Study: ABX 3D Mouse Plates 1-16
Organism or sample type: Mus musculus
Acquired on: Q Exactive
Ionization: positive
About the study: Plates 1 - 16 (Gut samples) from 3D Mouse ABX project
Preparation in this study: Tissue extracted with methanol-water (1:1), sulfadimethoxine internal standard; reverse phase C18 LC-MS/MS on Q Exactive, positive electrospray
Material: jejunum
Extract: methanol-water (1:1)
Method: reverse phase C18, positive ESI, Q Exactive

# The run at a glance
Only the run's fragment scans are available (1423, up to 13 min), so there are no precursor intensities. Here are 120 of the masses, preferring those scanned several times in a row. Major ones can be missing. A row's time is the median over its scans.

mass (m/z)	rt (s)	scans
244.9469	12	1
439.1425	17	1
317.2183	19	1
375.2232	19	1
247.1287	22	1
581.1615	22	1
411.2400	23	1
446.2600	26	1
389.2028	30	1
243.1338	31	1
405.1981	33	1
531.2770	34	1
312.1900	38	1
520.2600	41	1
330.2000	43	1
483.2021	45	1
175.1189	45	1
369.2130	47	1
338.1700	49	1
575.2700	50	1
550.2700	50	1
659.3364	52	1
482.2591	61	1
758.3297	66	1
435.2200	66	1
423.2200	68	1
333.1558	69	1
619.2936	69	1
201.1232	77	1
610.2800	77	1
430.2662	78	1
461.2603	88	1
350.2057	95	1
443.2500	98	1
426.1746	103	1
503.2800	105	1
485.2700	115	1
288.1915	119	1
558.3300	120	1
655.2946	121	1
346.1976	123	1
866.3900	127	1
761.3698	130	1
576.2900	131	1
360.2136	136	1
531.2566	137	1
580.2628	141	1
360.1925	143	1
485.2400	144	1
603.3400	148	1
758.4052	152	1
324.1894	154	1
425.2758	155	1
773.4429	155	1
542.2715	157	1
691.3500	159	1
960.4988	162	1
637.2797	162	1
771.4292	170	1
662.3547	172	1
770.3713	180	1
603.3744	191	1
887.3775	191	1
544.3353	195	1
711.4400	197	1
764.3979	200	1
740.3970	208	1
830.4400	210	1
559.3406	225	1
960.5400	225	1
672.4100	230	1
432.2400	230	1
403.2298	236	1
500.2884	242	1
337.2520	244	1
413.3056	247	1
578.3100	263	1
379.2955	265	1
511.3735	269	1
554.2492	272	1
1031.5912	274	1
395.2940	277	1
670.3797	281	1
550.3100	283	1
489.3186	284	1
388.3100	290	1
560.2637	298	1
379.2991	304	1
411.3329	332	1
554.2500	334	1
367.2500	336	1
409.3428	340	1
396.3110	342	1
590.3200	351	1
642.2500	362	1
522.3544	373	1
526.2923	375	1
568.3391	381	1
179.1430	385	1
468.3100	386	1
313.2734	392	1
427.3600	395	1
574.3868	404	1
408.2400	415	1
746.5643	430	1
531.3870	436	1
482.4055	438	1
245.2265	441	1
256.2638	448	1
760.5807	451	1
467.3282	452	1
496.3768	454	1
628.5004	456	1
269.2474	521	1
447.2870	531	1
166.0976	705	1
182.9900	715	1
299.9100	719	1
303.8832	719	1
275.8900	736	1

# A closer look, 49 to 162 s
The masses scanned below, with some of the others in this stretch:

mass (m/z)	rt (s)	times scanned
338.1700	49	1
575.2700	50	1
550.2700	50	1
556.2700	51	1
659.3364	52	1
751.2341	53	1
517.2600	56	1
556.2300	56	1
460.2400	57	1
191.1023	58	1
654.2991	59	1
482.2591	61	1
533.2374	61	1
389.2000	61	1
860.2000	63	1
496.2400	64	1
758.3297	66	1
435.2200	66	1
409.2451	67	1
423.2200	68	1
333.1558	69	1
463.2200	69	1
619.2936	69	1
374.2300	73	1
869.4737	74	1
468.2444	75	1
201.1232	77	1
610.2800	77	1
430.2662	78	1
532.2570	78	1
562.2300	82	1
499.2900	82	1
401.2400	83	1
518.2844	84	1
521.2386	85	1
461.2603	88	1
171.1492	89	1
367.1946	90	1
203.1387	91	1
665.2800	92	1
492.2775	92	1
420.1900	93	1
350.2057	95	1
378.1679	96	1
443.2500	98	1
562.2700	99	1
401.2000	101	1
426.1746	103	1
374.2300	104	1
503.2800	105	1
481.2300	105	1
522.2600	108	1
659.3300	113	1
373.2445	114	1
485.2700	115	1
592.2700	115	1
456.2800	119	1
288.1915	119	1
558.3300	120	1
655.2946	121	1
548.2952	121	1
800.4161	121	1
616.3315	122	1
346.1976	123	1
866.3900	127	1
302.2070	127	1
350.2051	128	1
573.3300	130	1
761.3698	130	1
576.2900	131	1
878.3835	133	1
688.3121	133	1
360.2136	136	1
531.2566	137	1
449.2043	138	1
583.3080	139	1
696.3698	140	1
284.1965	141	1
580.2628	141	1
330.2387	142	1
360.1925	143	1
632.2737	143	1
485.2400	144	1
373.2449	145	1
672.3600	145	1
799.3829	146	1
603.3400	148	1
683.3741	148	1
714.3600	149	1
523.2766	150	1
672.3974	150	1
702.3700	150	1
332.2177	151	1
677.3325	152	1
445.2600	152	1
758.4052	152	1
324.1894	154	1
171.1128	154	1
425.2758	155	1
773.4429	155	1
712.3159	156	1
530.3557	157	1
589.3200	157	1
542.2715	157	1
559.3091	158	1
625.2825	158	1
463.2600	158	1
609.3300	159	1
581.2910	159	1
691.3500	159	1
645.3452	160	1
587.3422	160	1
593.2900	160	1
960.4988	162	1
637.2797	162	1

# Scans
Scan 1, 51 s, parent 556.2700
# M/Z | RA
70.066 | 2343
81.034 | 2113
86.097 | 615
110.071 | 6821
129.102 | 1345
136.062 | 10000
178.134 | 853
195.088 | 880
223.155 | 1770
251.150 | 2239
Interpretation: Fragments with one fitting formula: 136.062 C5H6N5+, 110.071 C5H8N3+, 86.097 C5H12N+, 81.034 C5H5O+, 70.066 C4H8N+. Possible markers: 136.062 (protonated adenine), 110.071 (histidine immonium), 70.066 (proline immonium). No confident formula. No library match.

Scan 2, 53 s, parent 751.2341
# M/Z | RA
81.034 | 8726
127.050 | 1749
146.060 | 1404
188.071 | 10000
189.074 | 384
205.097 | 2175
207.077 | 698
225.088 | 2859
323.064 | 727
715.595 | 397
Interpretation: Fragments with one fitting formula: 127.050 C5H7N2O2+, 81.034 C5H5O+. Tentative formulas, best first: C37H39N2O15+ 0.15. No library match.

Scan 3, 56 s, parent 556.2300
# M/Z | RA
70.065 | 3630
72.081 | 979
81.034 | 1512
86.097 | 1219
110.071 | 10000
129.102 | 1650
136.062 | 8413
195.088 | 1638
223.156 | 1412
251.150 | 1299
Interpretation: Fragments with one fitting formula: 136.062 C5H6N5+, 110.071 C5H8N3+, 86.097 C5H12N+, 81.034 C5H5O+, 72.081 C4H10N+, 70.065 C4H8N+. Possible markers: 136.062 (protonated adenine), 110.071 (histidine immonium), 70.065 (proline immonium). No confident formula. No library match.

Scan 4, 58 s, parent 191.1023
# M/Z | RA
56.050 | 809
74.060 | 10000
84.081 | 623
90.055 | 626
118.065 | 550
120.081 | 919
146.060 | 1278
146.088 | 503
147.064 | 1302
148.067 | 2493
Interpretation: Best ion formula, uncertain: C7H15N2O4+. Another ion of the same compound would help confirm this. Estimated probability 0.81.
Peak formulas, by exact mass: 90.055 C3H8NO2+ (C4H7NO2 lost); 84.081 C5H10N+ (C2H5NO4 lost); 74.060 C3H8NO+ (C4H7NO3 lost); 56.050 C3H6N+ (C4H9NO4 lost)

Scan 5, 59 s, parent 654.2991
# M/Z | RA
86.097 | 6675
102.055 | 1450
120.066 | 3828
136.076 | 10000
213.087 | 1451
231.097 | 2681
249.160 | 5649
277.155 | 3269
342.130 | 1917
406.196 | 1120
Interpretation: Ion C29H44N5O12+, likely [M+H]+ of C29H43N5O12; structure open. Estimated probability 0.98. Likely class: Polypeptides.
Peak formulas, by exact mass: 406.196 C20H28N3O6+; 342.130 C14H20N3O7+; 277.155 C15H21N2O3+; 249.160 C14H21N2O2+; 231.097 C9H15N2O5+; 213.087 C9H13N2O4+; 136.076 C8H10NO+; 120.066 C4H10NO3+; 102.055 C4H8NO2+; 86.097 C5H12N+
Possible structures for C29H43N5O12 [M+H]+ (probability): CC(C)CC(N)C(=O)NC(Cc1ccc(O)cc1)C(=O)NC(CCC(=O)O)C(=O)NC(CCC(=O)O)C(=O)NC(C(=O)O)C(C)O (in silico) (0.16); something else (0.84)

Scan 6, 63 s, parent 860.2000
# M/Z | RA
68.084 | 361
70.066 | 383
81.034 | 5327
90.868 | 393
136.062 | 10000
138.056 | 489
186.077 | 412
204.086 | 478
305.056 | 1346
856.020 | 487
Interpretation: [M+H]+ of C30H39N9O17P2; a weak lead is Cc1cn(C2CC(O)C(COP(=O)(O)OC3CC(n4cc(C)c(=O)[nH]c4=O)OC3COP(=O)(O)OC3CC(n4cnc5c(N)ncnc54)OC3CO)O2)c(=O)[nH]c1=O or something close to it. Estimated probability 0.51. Likely class: Pyrimidine nucleotides.
Peak formulas, by exact mass: 138.056 C7H8NO2+; 136.062 C5H6N5+; 81.034 C5H5O+
Possible structures for C30H39N9O17P2 [M+H]+ (probability): Cc1cn(C2CC(O)C(COP(=O)(O)OC3CC(n4cc(C)c(=O)[nH]c4=O)OC3COP(=O)(O)OC3CC(n4cnc5c(N)ncnc54)OC3CO)O2)c(=O)[nH]c1=O (0.23); Cc1cn(C2CC(OP(=O)(O)OCC3OC(n4cc(C)c(=O)[nH]c4=O)CC3OP(=O)(O)OCC3OC(n4cnc5c(N)ncnc54)CC3O)C(CO)O2)c(=O)[nH]c1=O (0.18); Cc1cn(C2CC(O)C(COP(=O)(O)OC3CC(n4cnc5c(N)ncnc54)OC3COP(=O)(O)OC3CC(n4cc(C)c(=O)[nH]c4=O)OC3CO)O2)c(=O)[nH]c1=O (0.16); something else (0.43)

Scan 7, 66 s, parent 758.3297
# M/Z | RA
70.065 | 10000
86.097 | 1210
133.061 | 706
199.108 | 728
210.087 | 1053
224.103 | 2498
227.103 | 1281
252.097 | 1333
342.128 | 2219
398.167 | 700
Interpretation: Fragments with one fitting formula: 86.097 C5H12N+, 70.065 C4H8N+. Possible markers: 70.065 (proline immonium). No confident formula. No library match.

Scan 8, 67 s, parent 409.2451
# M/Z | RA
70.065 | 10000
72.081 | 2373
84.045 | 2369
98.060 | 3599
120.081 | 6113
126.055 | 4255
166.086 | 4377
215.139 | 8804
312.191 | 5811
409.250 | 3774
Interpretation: Ion C20H33N4O5+, likely [M+H]+ of C20H32N4O5; structure open. Estimated probability 0.95. Likely class: Polypeptides.
Peak formulas, by exact mass: 409.250 precursor; 312.191 C15H26N3O4+ (C5H7NO lost); 215.139 C10H19N2O3+ (C10H14N2O2 lost); 166.086 C9H12NO2+; 126.055 C6H8NO2+; 120.081 C8H10N+; 98.060 C5H8NO+; 84.045 C4H6NO+; 72.081 C4H10N+; 70.065 C4H8N+
Possible structures for C20H32N4O5 [M+H]+ (probability): CC(C)C(NC(=O)C1CCCN1C(=O)C1CCCN1C(=O)C1CCCN1)C(=O)O (in silico) (0.22); something else (0.78)

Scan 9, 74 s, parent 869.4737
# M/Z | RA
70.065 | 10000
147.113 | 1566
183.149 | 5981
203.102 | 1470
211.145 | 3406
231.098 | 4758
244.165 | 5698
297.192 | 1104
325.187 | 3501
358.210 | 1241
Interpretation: Ion C38H65N10O13+, likely [M+H]+ of C38H64N10O13; structure open. Estimated probability 0.92. Likely class: Polypeptides.
Peak formulas, by exact mass: 244.165 C11H22N3O3+; 231.098 C9H15N2O5+; 211.145 C11H19N2O2+; 203.102 C8H15N2O4+; 183.149 C10H19N2O+; 147.113 C6H15N2O2+; 70.065 C4H8N+
Possible structures for C38H64N10O13 [M+H]+ (probability): CC(C)CC(NC(=O)C1CCCN1C(=O)C(C)NC(=O)C(CCC(=O)O)NC(=O)C(N)C(C)O)C(=O)NC(CC(N)=O)C(=O)N1CCCC1C(=O)NC(CCCCN)C(=O)O (0.18); CCC(C)C(NC(=O)C1CCCN1C(=O)C(C)NC(=O)C(CCC(=O)O)NC(=O)C(N)C(C)O)C(=O)NC(CC(N)=O)C(=O)N1CCCC1C(=O)NC(CCCCN)C(=O)O (in silico) (0.03); something else (0.79)

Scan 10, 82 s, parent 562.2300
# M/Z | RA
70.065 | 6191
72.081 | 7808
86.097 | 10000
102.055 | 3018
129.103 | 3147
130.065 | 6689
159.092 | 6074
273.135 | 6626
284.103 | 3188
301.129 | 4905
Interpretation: Fragments with one fitting formula: 159.092 C10H11N2+, 130.065 C9H8N+, 102.055 C4H8NO2+, 86.097 C5H12N+, 72.081 C4H10N+, 70.065 C4H8N+. Possible markers: 159.092 (tryptophan immonium), 130.065 (indole methylene), 86.097 (leucine or isoleucine immonium). Tentative formulas, best first: C29H32N5O7+ 0.08. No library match.

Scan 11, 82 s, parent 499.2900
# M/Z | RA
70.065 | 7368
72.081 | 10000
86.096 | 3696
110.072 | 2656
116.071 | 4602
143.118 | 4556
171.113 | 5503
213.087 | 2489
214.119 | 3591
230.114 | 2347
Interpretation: Ion C22H39N6O7+, likely [M+H]+ of C22H38N6O7; structure open. Estimated probability 0.93.
Peak formulas, by exact mass: 230.114 C9H16N3O4+; 214.119 C9H16N3O3+; 213.087 C9H13N2O4+; 171.113 C8H15N2O2+; 143.118 C7H15N2O+; 116.071 C5H10NO2+; 110.072 C5H8N3+; 86.096 C5H12N+; 72.081 C4H10N+; 70.065 C4H8N+
Possible structures for C22H38N6O7 [M+H]+ (probability): CC(C)CC(NC(=O)CN)C(=O)NC(C(=O)NC(CC(N)=O)C(=O)N1CCCC1C(=O)O)C(C)C (in silico) (0.11); something else (0.89)

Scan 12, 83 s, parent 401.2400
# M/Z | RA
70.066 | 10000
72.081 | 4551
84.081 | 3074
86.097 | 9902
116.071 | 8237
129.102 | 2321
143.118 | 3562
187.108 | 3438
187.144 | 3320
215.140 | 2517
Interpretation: Ion C18H33N4O6+, likely [M+H]+ of C18H32N4O6; structure open. Estimated probability 0.92.
Peak formulas, by exact mass: 215.140 C10H19N2O3+ (C8H14N2O3 lost); 187.144 C9H19N2O2+; 187.108 C8H15N2O3+; 143.118 C7H15N2O+; 116.071 C5H10NO2+; 86.097 C5H12N+; 84.081 C5H10N+; 72.081 C4H10N+; 70.066 C4H8N+

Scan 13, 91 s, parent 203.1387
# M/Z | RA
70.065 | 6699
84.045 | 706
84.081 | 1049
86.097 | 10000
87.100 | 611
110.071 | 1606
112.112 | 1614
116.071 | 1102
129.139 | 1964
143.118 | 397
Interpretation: Ion C9H19N2O3+, likely [M+H]+ of C9H18N2O3; structure open. Estimated probability 0.74. Likely class: Carboxylic acids and derivatives.
Peak formulas, by exact mass: 129.139 C7H17N2+ (C2H2O3 lost); 116.071 C5H10NO2+ (C4H9NO lost); 112.112 C7H14N+ (C2H5NO3 lost); 86.097 C5H12N+ (C4H7NO3 lost); 84.081 C5H10N+ (C4H9NO3 lost); 84.045 C4H6NO+ (C5H13NO2 lost); 70.065 C4H8N+ (C5H11NO3 lost)

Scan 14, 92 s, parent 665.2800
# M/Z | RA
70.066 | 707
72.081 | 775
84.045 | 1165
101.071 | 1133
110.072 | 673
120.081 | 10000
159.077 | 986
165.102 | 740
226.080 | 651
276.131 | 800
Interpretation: Fragments with one fitting formula: 159.077 C6H11N2O3+, 120.081 C8H10N+, 110.072 C5H8N3+, 101.071 C4H9N2O+, 84.045 C4H6NO+, 72.081 C4H10N+, 70.066 C4H8N+. Possible markers: 120.081 (phenylalanine immonium). No confident formula. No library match.

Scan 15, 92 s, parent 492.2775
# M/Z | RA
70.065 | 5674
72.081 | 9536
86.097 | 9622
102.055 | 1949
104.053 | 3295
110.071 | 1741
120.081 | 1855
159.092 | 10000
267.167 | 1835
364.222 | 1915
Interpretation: Fragments with one fitting formula: 159.092 C10H11N2+, 120.081 C8H10N+, 110.071 C5H8N3+, 102.055 C4H8NO2+, 86.097 C5H12N+, 72.081 C4H10N+, 70.065 C4H8N+. Possible markers: 159.092 (tryptophan immonium), 120.081 (phenylalanine immonium), 110.071 (histidine immonium). No confident formula. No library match.

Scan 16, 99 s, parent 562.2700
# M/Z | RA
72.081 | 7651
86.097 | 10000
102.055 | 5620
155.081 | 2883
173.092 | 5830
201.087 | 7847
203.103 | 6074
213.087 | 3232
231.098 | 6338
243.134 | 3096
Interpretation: Ion C23H40N5O11+, likely [M+H]+ of C23H39N5O11; structure open. Estimated probability 0.96.
Peak formulas, by exact mass: 243.134 C11H19N2O4+; 231.098 C9H15N2O5+; 213.087 C9H13N2O4+; 203.103 C8H15N2O4+; 201.087 C8H13N2O4+; 173.092 C7H13N2O3+; 155.081 C7H11N2O2+; 102.055 C4H8NO2+; 86.097 C5H12N+; 72.081 C4H10N+

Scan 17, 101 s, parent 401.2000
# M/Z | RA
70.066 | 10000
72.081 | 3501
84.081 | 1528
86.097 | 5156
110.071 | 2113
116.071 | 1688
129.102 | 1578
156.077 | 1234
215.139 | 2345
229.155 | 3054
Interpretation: Fragments with one fitting formula: 156.077 C6H10N3O2+, 116.071 C5H10NO2+, 110.071 C5H8N3+, 86.097 C5H12N+, 84.081 C5H10N+, 72.081 C4H10N+, 70.066 C4H8N+. Possible markers: 110.071 (histidine immonium), 86.097 (leucine or isoleucine immonium), 84.081 (lysine or pipecolate immonium). No confident formula. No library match.

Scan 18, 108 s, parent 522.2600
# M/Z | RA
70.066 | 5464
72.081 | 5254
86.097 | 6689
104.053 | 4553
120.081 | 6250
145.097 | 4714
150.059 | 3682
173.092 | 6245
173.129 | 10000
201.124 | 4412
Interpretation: Ion C21H40N5O8S+, likely [M+H]+ of C21H39N5O8S; structure open. Estimated probability 0.95. Likely class: Carboxylic acids and derivatives.
Peak formulas, by exact mass: 201.124 C9H17N2O3+; 173.129 C8H17N2O2+; 173.092 C7H13N2O3+; 150.059 C5H12NO2S+; 145.097 C6H13N2O2+; 120.081 C8H10N+; 104.053 C4H10NS+; 86.097 C5H12N+; 72.081 C4H10N+; 70.066 C4H8N+

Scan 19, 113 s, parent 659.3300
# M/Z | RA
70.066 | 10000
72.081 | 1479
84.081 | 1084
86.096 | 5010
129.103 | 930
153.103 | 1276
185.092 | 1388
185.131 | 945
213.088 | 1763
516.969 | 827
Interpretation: Fragments with one fitting formula: 153.103 C8H13N2O+, 86.096 C5H12N+, 84.081 C5H10N+, 72.081 C4H10N+, 70.066 C4H8N+. Possible markers: 86.096 (leucine or isoleucine immonium), 70.066 (proline immonium). No confident formula. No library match.

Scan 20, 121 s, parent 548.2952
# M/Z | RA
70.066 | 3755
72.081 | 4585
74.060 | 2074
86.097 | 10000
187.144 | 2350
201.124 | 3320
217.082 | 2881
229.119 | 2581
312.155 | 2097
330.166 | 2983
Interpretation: Best ion formula, uncertain: C23H42N5O10+. A better scan would help confirm this. Estimated probability 0.61.
Peak formulas, by exact mass: 330.166 C14H24N3O6+; 312.155 C14H22N3O5+; 229.119 C10H17N2O4+; 217.082 C8H13N2O5+; 201.124 C9H17N2O3+; 187.144 C9H19N2O2+; 86.097 C5H12N+; 74.060 C3H8NO+; 72.081 C4H10N+; 70.066 C4H8N+

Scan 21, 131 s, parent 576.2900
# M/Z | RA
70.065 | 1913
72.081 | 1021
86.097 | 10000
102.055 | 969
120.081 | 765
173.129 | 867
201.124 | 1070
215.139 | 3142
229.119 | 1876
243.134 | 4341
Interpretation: Best ion formula, uncertain: C24H42N5O11+. A better scan would help confirm this. Estimated probability 0.64.
Peak formulas, by exact mass: 243.134 C11H19N2O4+; 229.119 C10H17N2O4+; 215.139 C10H19N2O3+; 201.124 C9H17N2O3+; 173.129 C8H17N2O2+; 120.081 C8H10N+; 102.055 C4H8NO2+; 86.097 C5H12N+; 72.081 C4H10N+; 70.065 C4H8N+

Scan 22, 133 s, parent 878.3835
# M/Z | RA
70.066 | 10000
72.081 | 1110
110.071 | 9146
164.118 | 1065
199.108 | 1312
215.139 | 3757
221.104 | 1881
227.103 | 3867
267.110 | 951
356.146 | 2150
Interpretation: Fragments with one fitting formula: 164.118 C9H14N3+, 110.071 C5H8N3+, 72.081 C4H10N+, 70.066 C4H8N+. Possible markers: 110.071 (histidine immonium), 70.066 (proline immonium). No confident formula. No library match.

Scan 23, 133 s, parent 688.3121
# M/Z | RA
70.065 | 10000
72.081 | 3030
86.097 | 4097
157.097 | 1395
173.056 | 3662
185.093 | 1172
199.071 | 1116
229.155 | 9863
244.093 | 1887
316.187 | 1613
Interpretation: Fragments with one fitting formula: 173.056 C6H9N2O4+, 86.097 C5H12N+, 72.081 C4H10N+, 70.065 C4H8N+. Possible markers: 86.097 (leucine or isoleucine immonium), 70.065 (proline immonium). No confident formula. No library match.

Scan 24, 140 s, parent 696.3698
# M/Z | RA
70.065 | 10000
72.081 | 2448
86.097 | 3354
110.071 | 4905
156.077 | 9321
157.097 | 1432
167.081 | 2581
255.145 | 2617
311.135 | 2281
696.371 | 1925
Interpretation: Best ion formula, uncertain: C30H50N9O10+. Estimated probability 0.67.
Peak formulas, by exact mass: 696.371 precursor; 167.081 C8H11N2O2+; 157.097 C7H13N2O2+; 156.077 C6H10N3O2+; 110.071 C5H8N3+; 86.097 C5H12N+; 72.081 C4H10N+; 70.065 C4H8N+

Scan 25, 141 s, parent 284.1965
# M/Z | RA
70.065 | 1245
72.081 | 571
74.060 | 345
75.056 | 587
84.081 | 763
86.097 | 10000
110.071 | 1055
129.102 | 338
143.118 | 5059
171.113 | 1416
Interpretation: The ion is C14H26N3O3+. Another ion of the same compound would help confirm this. Estimated probability 0.96.
Peak formulas, by exact mass: 171.113 C8H15N2O2+ (C6H11NO lost); 143.118 C7H15N2O+ (C7H11NO2 lost); 110.071 C5H8N3+ (C9H18O3 lost); 86.097 C5H12N+ (C9H14N2O3 lost); 84.081 C5H10N+; 75.056 C2H7N2O+; 72.081 C4H10N+; 70.065 C4H8N+

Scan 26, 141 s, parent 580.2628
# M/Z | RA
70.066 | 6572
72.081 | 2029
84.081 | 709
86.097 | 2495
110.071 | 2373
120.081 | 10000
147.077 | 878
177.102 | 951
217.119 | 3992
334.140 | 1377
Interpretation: Ion C26H38N5O10+, likely [M+H]+ of C26H37N5O10; structure open. Estimated probability 0.92. Likely class: Polypeptides.
Peak formulas, by exact mass: 334.140 C16H20N3O5+; 217.119 C9H17N2O4+; 177.102 C10H13N2O+; 147.077 C5H11N2O3+; 120.081 C8H10N+; 110.071 C5H8N3+; 86.097 C5H12N+; 84.081 C5H10N+; 72.081 C4H10N+; 70.066 C4H8N+
Possible structures for C26H37N5O10 [M+H]+ (probability): CC(N)C(=O)NC(CC(=O)O)C(=O)NC(Cc1ccccc1)C(=O)NC(C(=O)NC(CCC(=O)O)C(=O)O)C(C)C (in silico) (0.16); something else (0.84)

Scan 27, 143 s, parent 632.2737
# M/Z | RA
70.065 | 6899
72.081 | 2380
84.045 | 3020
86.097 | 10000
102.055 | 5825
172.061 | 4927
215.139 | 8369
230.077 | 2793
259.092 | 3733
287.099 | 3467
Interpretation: Fragments with one fitting formula: 102.055 C4H8NO2+, 86.097 C5H12N+, 84.045 C4H6NO+, 72.081 C4H10N+, 70.065 C4H8N+. Possible markers: 86.097 (leucine or isoleucine immonium), 84.045 (glutamate or glutamine fragment), 70.065 (proline immonium). No confident formula. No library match.

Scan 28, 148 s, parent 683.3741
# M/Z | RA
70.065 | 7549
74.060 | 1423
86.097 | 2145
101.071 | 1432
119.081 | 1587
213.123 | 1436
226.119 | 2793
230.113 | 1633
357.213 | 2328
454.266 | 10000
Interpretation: Fragments with one fitting formula: 119.081 C4H11N2O2+, 101.071 C4H9N2O+, 86.097 C5H12N+, 74.060 C3H8NO+, 70.065 C4H8N+. Possible markers: 86.097 (leucine or isoleucine immonium), 70.065 (proline immonium). No confident formula. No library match.

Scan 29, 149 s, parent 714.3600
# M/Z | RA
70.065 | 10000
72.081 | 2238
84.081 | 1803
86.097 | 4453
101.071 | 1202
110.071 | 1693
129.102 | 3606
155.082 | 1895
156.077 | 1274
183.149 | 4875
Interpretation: Fragments with one fitting formula: 156.077 C6H10N3O2+, 155.082 C7H11N2O2+, 110.071 C5H8N3+, 101.071 C4H9N2O+, 86.097 C5H12N+, 84.081 C5H10N+, 72.081 C4H10N+, 70.065 C4H8N+. Possible markers: 110.071 (histidine immonium), 86.097 (leucine or isoleucine immonium), 84.081 (lysine or pipecolate immonium). Tentative formulas, best first: C37H52N3O11+ 0.11. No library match.

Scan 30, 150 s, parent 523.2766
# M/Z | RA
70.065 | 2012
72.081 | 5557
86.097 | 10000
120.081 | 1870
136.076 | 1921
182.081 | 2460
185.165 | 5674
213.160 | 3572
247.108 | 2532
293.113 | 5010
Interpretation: Ion C25H39N4O8+, likely [M+H]+ of C25H38N4O8; structure open. Estimated probability 0.99. Likely class: Polypeptides.
Peak formulas, by exact mass: 293.113 C14H17N2O5+; 247.108 C13H15N2O3+; 213.160 C11H21N2O2+; 185.165 C10H21N2O+; 182.081 C9H12NO3+; 136.076 C8H10NO+; 120.081 C8H10N+; 86.097 C5H12N+; 72.081 C4H10N+; 70.065 C4H8N+
Possible structures for C25H38N4O8 [M+H]+ (probability): CC(C)CC(NC(=O)C(N)C(C)C)C(=O)NC(CCC(=O)O)C(=O)NC(Cc1ccc(O)cc1)C(=O)O (in silico) (0.15); something else (0.85)

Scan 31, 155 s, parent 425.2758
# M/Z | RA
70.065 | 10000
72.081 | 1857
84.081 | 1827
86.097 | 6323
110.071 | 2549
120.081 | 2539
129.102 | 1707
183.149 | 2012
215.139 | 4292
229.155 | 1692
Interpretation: Ion C21H37N4O5+, likely [M+H]+ of C21H36N4O5; structure open. Estimated probability 0.96. Likely class: Polypeptides.
Peak formulas, by exact mass: 229.155 C11H21N2O3+ (C10H16N2O2 lost); 215.139 C10H19N2O3+; 183.149 C10H19N2O+; 120.081 C8H10N+; 110.071 C5H8N3+; 86.097 C5H12N+; 84.081 C5H10N+; 72.081 C4H10N+; 70.065 C4H8N+
Possible structures for C21H36N4O5 [M+H]+ (probability): CCC(C)C(N)C(=O)N1CCCC1C(=O)N1CCCC1C(=O)NC(C(=O)O)C(C)C (in silico) (0.12); CC(C)CC(N)C(=O)N1CCCC1C(=O)N1CCCC1C(=O)NC(C(=O)O)C(C)C (in silico) (0.06); something else (0.82)

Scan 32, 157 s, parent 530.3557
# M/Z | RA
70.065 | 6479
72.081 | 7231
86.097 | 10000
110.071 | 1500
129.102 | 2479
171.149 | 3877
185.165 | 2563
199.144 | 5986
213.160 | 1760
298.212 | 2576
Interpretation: Ion C25H48N5O7+, likely [M+H]+ of C25H47N5O7; structure open. Estimated probability 0.94.
Peak formulas, by exact mass: 298.212 C15H28N3O3+; 213.160 C11H21N2O2+; 199.144 C10H19N2O2+; 185.165 C10H21N2O+; 171.149 C9H19N2O+; 110.071 C5H8N3+; 86.097 C5H12N+; 72.081 C4H10N+; 70.065 C4H8N+

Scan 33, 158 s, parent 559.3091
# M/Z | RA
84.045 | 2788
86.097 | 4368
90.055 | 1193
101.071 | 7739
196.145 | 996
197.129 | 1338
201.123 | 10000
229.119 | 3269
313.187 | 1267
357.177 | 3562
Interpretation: Ion C24H43N6O9+, likely [M+H]+ of C24H42N6O9; structure open. Estimated probability 0.81.
Peak formulas, by exact mass: 357.177 C15H25N4O6+; 229.119 C10H17N2O4+; 201.123 C9H17N2O3+; 197.129 C10H17N2O2+; 196.145 C10H18N3O+; 101.071 C4H9N2O+; 90.055 C3H8NO2+; 86.097 C5H12N+; 84.045 C4H6NO+
Possible structures for C24H42N6O9 [M+H]+ (probability): CC(C)CC(NC(=O)C(N)CC(=O)O)C(=O)NC(CCC(N)=O)C(=O)NC(CC(C)C)C(=O)NC(C)C(=O)O (in silico) (0.10); something else (0.90)

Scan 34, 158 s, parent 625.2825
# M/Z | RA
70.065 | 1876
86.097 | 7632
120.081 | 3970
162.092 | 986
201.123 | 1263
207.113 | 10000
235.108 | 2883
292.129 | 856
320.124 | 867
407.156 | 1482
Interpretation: Best ion formula, uncertain: C27H41N6O11+. Estimated probability 0.53.
Peak formulas, by exact mass: 320.124 C15H18N3O5+; 292.129 C14H18N3O4+; 235.108 C12H15N2O3+; 207.113 C11H15N2O2+; 201.123 C9H17N2O3+; 162.092 C10H12NO+; 120.081 C8H10N+; 86.097 C5H12N+; 70.065 C4H8N+

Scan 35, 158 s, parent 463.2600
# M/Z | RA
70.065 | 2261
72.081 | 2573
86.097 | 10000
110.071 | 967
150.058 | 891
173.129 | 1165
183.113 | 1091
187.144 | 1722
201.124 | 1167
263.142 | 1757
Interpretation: Ion C20H39N4O6S+, likely [M+H]+ of C20H38N4O6S; structure open. Estimated probability 0.80.
Peak formulas, by exact mass: 263.142 C11H23N2O3S+; 201.124 C9H17N2O3+; 187.144 C9H19N2O2+; 183.113 C9H15N2O2+; 173.129 C8H17N2O2+; 150.058 C5H12NO2S+; 110.071 C5H8N3+; 86.097 C5H12N+; 72.081 C4H10N+; 70.065 C4H8N+

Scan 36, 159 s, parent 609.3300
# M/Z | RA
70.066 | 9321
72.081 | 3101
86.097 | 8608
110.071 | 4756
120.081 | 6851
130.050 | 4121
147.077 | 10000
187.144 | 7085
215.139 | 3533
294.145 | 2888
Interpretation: Ion C25H46N8NaO8+, likely [M+Na]+ of C25H46N8O8; structure open. Another ion of the same compound would help confirm this. Estimated probability 0.73.
Peak formulas, by exact mass: 215.139 C10H19N2O3+; 187.144 C9H19N2O2+; 147.077 C5H11N2O3+; 130.050 C5H8NO3+; 120.081 C8H10N+; 110.071 C5H8N3+; 86.097 C5H12N+; 72.081 C4H10N+; 70.066 C4H8N+

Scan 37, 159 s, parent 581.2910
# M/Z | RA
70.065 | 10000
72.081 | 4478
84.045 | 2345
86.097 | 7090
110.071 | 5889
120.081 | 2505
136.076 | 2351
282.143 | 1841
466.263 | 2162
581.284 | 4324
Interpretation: Elutes with scan 33, and the two masses fit one molecule, C24H42N6O9, as [M+H]+ there and [M+Na]+ here. The ion is then C24H42N6NaO9+.
Peak formulas, by exact mass: 466.263 C20H37N5NaO6+ (C4H5NO3 lost); 282.143 C11H21N3NaO4+; 136.076 C8H10NO+; 120.081 C8H10N+; 110.071 C5H8N3+; 86.097 C5H12N+; 84.045 C4H6NO+; 72.081 C4H10N+; 70.065 C4H8N+

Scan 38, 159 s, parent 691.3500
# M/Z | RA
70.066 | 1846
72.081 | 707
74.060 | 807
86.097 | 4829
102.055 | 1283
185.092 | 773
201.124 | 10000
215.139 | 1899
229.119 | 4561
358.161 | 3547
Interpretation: Ion C29H51N6O13+, likely [M+H]+ of C29H50N6O13; structure open. Estimated probability 0.82.
Peak formulas, by exact mass: 358.161 C15H24N3O7+; 229.119 C10H17N2O4+; 215.139 C10H19N2O3+; 201.124 C9H17N2O3+; 185.092 C8H13N2O3+; 102.055 C4H8NO2+; 86.097 C5H12N+; 74.060 C3H8NO+; 72.081 C4H10N+; 70.066 C4H8N+

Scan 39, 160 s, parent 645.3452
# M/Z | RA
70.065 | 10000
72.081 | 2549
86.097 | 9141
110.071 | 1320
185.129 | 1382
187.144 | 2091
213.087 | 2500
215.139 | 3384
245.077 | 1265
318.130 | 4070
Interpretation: Best ion formula, uncertain: C28H49N6O11+. Estimated probability 0.73.
Peak formulas, by exact mass: 318.130 C12H20N3O7+; 245.077 C9H13N2O6+; 215.139 C10H19N2O3+; 213.087 C9H13N2O4+; 187.144 C9H19N2O2+; 185.129 C9H17N2O2+; 110.071 C5H8N3+; 86.097 C5H12N+; 72.081 C4H10N+; 70.065 C4H8N+

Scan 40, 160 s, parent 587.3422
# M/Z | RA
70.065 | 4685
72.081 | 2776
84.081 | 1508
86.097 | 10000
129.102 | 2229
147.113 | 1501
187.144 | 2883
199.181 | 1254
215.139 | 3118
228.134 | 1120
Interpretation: Ion C26H47N6O9+, likely [M+H]+ of C26H46N6O9; structure open. A better scan would help confirm this. Estimated probability 0.82.
Peak formulas, by exact mass: 228.134 C10H18N3O3+; 215.139 C10H19N2O3+; 199.181 C11H23N2O+; 187.144 C9H19N2O2+; 147.113 C6H15N2O2+; 86.097 C5H12N+; 84.081 C5H10N+; 72.081 C4H10N+; 70.065 C4H8N+

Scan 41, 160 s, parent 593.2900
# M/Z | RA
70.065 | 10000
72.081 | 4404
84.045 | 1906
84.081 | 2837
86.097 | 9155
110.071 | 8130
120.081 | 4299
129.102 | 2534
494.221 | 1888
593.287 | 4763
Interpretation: Fragments with one fitting formula: 120.081 C8H10N+, 110.071 C5H8N3+, 86.097 C5H12N+, 84.081 C5H10N+, 84.045 C4H6NO+, 72.081 C4H10N+, 70.065 C4H8N+. Possible markers: 120.081 (phenylalanine immonium), 110.071 (histidine immonium), 86.097 (leucine or isoleucine immonium). No confident formula. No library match.

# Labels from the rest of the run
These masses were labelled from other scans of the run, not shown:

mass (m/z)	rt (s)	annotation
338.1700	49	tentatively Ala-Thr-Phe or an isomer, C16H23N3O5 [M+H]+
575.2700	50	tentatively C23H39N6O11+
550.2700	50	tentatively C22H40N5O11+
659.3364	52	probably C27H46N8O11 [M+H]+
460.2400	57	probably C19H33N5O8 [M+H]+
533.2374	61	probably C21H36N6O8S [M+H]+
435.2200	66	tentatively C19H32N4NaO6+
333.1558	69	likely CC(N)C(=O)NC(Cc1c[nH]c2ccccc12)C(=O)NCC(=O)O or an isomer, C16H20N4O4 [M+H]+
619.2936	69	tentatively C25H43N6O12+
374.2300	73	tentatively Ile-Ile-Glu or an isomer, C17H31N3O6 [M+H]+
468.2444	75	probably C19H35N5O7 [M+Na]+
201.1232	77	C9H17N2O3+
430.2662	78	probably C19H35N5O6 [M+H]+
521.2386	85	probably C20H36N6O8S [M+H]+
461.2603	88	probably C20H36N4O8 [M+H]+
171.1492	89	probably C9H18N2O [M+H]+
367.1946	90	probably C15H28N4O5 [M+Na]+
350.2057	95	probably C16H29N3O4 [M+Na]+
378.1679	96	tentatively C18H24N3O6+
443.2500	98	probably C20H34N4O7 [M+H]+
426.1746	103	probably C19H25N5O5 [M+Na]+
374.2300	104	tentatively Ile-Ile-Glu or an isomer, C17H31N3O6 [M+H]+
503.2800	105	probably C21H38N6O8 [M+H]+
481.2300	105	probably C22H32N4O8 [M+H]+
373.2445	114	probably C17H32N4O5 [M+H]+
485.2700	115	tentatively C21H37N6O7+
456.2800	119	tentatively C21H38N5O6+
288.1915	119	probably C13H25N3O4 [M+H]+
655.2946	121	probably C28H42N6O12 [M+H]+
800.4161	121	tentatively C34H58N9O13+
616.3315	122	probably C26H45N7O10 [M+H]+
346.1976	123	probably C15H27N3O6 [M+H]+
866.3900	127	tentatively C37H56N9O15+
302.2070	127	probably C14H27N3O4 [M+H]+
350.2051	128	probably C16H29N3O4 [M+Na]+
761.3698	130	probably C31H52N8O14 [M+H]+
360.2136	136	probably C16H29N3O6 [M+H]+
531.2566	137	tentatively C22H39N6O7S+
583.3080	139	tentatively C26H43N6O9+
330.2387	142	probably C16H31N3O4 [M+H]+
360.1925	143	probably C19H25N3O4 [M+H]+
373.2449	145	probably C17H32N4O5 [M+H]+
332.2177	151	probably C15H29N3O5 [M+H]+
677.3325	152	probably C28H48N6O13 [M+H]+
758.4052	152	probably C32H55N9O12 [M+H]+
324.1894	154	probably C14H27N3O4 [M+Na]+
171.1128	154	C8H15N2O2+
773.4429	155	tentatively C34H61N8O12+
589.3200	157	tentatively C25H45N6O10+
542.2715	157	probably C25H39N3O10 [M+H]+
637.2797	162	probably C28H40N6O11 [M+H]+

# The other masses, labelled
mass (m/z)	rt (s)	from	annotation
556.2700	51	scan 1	unknown
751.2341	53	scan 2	unknown
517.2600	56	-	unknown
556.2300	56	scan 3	unknown
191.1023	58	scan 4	tentatively C7H15N2O4+
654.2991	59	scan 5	probably C29H43N5O12 [M+H]+
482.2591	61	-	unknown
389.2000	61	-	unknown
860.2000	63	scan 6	tentatively Cc1cn(C2CC(O)C(COP(=O)(O)OC3CC(n4cc(C)c(=O)[nH]c4=O)OC3COP(=O)(O)OC3CC(n4cnc5c(N)ncnc54)OC3CO)O2)c(=O)[nH]c1=O or an isomer, C30H39N9O17P2 [M+H]+
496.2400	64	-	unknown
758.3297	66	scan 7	unknown
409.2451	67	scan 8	probably C20H32N4O5 [M+H]+
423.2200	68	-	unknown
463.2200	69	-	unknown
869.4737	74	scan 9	probably C38H64N10O13 [M+H]+
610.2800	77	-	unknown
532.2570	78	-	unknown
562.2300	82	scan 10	unknown
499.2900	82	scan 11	probably C22H38N6O7 [M+H]+
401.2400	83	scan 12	probably C18H32N4O6 [M+H]+
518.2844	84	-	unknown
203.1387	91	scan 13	probably C9H18N2O3 [M+H]+
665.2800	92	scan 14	unknown
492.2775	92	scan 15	unknown
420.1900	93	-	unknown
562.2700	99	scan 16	probably C23H39N5O11 [M+H]+
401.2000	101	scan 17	unknown
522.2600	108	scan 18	probably C21H39N5O8S [M+H]+
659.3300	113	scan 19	unknown
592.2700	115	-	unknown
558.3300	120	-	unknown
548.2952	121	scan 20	tentatively C23H42N5O10+
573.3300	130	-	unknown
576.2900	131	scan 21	tentatively C24H42N5O11+
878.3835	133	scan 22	unknown
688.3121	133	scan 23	unknown
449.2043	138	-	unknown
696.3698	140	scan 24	tentatively C30H50N9O10+
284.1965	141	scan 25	probably C14H26N3O3+
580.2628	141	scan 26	probably C26H37N5O10 [M+H]+
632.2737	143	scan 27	unknown
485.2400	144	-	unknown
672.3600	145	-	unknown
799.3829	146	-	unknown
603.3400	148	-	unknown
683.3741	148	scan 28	unknown
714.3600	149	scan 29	unknown
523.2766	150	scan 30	probably C25H38N4O8 [M+H]+
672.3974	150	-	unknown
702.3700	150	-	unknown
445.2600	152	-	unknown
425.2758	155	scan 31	probably C21H36N4O5 [M+H]+
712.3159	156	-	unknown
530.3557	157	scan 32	probably C25H47N5O7 [M+H]+
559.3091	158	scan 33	probably C24H42N6O9 [M+H]+
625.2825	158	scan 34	tentatively C27H41N6O11+
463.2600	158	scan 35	probably C20H38N4O6S [M+H]+
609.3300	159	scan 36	probably C25H46N8O8 [M+Na]+
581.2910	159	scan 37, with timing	probably [M+Na]+ of the molecule that gives 559.3091 (C24H42N6O9)
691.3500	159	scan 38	probably C29H50N6O13 [M+H]+
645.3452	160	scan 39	tentatively C28H49N6O11+
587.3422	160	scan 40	probably C26H46N6O9 [M+H]+
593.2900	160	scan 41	unknown
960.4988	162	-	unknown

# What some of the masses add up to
- At 158 s, 2 masses probably come from one molecule, C24H42N6O9: 559.3091 [M+H]+ and 581.2910 [M+Na]+.